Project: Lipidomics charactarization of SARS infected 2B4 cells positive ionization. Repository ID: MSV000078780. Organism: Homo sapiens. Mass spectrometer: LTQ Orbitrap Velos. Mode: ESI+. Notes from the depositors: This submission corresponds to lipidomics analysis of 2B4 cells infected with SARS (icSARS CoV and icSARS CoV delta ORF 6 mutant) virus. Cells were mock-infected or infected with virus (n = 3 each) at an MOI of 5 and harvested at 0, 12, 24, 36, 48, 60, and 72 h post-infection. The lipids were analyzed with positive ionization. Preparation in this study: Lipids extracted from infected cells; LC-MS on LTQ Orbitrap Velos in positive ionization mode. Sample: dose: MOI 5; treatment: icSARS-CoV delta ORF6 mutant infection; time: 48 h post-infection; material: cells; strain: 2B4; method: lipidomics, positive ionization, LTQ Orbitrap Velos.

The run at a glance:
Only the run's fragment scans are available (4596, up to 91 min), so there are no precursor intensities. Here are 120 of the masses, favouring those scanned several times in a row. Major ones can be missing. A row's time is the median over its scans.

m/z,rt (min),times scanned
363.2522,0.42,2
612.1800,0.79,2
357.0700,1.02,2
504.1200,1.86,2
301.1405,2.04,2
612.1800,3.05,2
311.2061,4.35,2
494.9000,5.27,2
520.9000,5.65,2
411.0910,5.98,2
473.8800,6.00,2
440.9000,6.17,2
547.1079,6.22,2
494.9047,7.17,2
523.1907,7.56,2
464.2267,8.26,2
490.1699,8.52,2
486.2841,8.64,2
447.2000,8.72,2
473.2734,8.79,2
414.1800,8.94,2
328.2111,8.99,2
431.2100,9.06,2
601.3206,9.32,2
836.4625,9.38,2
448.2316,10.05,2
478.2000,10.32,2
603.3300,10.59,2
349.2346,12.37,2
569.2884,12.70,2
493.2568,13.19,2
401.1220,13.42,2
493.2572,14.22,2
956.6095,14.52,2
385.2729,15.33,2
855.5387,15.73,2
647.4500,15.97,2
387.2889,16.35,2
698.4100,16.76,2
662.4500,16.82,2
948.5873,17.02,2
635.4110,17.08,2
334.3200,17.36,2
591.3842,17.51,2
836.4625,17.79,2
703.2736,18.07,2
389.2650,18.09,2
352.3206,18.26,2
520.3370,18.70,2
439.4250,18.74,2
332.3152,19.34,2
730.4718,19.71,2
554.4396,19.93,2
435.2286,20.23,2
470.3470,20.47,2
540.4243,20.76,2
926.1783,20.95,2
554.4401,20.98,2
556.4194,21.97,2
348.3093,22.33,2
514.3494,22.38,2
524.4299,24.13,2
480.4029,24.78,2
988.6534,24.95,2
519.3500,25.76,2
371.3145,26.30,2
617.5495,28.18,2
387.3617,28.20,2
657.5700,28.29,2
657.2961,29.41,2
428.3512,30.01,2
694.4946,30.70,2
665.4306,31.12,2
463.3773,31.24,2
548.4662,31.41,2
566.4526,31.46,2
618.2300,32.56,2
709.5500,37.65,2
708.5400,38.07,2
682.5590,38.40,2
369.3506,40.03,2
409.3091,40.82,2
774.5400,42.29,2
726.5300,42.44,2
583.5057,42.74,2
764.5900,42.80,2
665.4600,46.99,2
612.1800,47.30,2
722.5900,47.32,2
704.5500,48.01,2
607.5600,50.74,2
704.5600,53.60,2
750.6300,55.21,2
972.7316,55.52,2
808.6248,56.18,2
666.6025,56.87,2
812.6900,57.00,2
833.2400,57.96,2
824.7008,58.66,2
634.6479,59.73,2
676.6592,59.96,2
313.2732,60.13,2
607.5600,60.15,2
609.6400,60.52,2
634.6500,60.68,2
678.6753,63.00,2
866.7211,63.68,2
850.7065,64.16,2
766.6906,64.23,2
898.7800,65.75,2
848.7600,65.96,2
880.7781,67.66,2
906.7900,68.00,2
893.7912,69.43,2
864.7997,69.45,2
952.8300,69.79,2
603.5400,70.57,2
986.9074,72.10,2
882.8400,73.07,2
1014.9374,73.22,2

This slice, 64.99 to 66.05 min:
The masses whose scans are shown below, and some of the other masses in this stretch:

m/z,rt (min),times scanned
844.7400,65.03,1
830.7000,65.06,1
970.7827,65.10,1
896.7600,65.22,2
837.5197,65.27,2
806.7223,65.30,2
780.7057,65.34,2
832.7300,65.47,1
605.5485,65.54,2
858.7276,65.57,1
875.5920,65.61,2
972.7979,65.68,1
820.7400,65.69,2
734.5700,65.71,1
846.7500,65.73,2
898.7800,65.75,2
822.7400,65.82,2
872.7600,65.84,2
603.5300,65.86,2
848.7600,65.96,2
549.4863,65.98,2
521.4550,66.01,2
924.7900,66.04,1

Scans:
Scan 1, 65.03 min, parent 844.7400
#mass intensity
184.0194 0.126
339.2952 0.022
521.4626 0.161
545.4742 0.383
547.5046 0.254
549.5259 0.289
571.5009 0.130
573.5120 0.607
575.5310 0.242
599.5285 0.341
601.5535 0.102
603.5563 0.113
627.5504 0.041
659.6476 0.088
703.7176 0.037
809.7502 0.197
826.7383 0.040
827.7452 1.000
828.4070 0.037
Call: Composition C53H98NO6+; not identified further. This scan alone may not settle the call.

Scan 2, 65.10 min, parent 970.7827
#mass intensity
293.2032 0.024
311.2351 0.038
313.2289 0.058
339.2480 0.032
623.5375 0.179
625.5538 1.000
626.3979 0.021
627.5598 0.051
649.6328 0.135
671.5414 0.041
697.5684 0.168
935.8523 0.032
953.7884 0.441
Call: Tentative composition C63H104NO6+.
Fragment ions:
  671.5414 C46H71O3+
  625.5538 C42H73O3+
  623.5375 C42H71O3+

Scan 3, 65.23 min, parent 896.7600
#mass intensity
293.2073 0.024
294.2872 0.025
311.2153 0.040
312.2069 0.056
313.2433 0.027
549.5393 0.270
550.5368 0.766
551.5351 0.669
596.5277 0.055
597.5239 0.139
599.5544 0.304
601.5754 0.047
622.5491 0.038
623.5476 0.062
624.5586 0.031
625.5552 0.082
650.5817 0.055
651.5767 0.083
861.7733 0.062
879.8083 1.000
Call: Tentative composition C57H100NO6+. What was isolated is the M+2 isotope of that ion.

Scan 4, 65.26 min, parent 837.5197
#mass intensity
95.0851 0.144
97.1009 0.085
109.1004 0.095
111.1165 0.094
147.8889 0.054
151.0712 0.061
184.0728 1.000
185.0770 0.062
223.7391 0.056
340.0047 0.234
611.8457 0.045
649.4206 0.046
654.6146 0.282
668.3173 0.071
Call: Low-mass fragments fit 111.1165 C8H15+, 109.1004 C8H13+, 97.1009 C7H13+, 95.0851 C7H11+. No confident formula. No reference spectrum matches.

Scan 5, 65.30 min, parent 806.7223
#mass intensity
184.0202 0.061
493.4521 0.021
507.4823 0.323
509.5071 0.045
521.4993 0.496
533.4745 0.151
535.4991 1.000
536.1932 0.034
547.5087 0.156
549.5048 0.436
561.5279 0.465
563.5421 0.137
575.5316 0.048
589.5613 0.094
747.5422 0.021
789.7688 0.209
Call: Tentative composition C50H96NO6+. This scan alone may not settle the call.

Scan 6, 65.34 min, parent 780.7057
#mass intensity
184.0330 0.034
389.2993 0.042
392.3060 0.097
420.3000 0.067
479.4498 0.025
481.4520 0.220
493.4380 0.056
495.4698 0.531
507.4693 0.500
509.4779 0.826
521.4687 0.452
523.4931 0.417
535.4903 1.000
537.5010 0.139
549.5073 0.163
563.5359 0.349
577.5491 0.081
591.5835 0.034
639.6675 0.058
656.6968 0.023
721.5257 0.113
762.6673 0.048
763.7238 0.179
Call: Composition C48H94NO6+; not identified further. This scan alone may not settle the call.

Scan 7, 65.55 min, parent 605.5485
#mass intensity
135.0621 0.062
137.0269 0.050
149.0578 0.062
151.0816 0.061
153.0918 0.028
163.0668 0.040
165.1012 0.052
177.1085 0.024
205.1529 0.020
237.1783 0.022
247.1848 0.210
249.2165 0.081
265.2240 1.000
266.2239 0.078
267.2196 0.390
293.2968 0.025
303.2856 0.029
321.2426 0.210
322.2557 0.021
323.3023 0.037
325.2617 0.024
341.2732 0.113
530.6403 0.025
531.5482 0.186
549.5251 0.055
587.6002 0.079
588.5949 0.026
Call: Tentative composition C39H73O4+. This scan alone may not settle the call.

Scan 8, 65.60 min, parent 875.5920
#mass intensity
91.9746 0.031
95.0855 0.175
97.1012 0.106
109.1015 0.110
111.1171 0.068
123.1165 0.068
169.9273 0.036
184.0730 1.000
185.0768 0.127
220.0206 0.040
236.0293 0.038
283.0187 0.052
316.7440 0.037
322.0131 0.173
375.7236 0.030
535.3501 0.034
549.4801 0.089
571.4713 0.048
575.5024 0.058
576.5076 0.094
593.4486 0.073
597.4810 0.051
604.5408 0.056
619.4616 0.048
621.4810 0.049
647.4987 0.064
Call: Low-mass fragments fit 123.1165 C9H15+, 111.1171 C8H15+, 109.1015 C8H13+, 97.1012 C7H13+, 95.0855 C7H11+. No confident formula. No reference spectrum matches.

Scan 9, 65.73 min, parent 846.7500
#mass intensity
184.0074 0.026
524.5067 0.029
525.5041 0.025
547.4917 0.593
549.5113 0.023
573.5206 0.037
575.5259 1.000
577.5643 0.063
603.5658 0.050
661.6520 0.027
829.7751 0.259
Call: Likely formula C53H96O6 ([M+NH4]+, ion C53H100NO6+). This scan alone may not settle the call.
Fragment ions:
  575.5259 C34H71O6+
  547.4917 C32H67O6+

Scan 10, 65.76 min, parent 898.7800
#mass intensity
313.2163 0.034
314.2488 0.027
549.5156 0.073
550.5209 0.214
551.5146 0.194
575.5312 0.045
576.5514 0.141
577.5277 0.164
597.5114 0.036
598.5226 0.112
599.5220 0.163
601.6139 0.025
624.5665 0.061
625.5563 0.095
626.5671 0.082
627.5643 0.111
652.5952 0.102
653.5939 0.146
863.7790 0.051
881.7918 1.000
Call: Tentative composition C57H104NO6+. This scan alone may not settle the call.

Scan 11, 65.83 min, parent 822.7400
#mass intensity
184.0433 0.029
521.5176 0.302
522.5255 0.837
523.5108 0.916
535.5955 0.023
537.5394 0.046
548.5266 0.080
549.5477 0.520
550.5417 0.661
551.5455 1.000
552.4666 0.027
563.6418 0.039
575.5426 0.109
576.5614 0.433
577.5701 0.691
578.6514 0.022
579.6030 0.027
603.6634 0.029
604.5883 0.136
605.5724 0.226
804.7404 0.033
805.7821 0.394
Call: Tentative composition C51H98NO6+. What was isolated is the M+2 isotope of that ion.

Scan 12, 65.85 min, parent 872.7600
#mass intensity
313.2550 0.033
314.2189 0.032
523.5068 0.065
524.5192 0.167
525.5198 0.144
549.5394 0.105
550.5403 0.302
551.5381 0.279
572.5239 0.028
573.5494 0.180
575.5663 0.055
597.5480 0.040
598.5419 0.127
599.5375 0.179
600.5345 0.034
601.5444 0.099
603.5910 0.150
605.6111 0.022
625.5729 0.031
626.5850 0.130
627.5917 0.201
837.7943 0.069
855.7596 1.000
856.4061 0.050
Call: Tentative composition C55H100NO6+. What was isolated is the M+2 isotope of that ion.

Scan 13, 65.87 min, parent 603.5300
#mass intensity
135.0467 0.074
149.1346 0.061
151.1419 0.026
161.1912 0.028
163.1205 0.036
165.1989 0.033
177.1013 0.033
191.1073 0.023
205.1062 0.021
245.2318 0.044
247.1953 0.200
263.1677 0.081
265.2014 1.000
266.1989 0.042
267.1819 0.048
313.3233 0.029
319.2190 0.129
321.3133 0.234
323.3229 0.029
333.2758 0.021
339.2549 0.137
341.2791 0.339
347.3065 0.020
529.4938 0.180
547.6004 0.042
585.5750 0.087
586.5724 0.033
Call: Composition C39H71O4+; not identified further. This scan alone may not settle the call. Some main peaks are unassigned, so the spectrum may be mixed.

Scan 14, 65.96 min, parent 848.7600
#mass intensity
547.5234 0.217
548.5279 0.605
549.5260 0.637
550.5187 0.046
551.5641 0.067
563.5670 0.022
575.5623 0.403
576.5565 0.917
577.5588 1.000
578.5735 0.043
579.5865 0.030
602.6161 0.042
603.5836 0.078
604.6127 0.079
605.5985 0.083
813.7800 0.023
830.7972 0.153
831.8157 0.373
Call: Tentative composition C53H100NO6+. What was isolated is the M+2 isotope of that ion.

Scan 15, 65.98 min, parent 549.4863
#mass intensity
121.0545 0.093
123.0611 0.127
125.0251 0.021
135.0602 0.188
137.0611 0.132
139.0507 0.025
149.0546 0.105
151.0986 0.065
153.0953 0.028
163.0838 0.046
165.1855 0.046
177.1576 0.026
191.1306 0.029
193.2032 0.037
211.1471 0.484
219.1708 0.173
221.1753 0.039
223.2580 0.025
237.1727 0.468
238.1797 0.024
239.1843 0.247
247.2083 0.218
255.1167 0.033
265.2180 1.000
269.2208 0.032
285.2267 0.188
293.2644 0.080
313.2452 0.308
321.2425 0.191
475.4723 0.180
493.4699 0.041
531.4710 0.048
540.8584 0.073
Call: Composition C35H65O4+; not identified further. This scan alone may not settle the call.

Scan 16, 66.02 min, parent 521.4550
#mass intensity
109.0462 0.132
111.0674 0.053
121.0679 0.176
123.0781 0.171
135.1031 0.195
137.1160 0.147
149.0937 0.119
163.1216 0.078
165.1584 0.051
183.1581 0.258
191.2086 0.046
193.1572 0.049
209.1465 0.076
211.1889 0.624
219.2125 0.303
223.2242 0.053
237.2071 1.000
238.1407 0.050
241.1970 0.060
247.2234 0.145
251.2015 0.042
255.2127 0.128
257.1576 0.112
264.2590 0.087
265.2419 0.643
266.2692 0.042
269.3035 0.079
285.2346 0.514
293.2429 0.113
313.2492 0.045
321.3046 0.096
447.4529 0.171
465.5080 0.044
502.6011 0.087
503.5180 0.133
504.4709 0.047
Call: Composition C33H61O4+; not identified further. This scan alone may not settle the call. Some main peaks are unassigned, so the spectrum may be mixed.

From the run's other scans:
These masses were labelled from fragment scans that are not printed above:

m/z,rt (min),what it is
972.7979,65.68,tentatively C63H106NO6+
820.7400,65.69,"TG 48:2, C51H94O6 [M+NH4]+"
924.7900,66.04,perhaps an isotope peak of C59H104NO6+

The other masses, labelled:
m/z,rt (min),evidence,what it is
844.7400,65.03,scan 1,probably C53H98NO6+
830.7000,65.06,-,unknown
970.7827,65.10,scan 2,tentatively C63H104NO6+
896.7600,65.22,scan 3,perhaps an isotope peak of C57H100NO6+
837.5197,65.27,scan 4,unknown
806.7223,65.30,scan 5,tentatively C50H96NO6+
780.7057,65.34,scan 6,probably C48H94NO6+
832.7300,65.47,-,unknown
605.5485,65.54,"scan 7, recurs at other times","tentatively C39H73O4+ (perhaps background, or a peak's tail)"
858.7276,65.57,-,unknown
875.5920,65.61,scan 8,unknown
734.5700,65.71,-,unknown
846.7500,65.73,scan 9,probably C53H96O6 [M+NH4]+
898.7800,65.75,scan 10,tentatively C57H104NO6+
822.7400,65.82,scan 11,perhaps an isotope peak of C51H98NO6+
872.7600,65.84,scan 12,perhaps an isotope peak of C55H100NO6+
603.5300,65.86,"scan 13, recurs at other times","probably C39H71O4+ (the spectrum may be mixed) (perhaps background, or a peak's tail)"
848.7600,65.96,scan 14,perhaps an isotope peak of C53H100NO6+
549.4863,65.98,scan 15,probably C35H65O4+
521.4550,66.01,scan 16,probably C33H61O4+ (the spectrum may be mixed)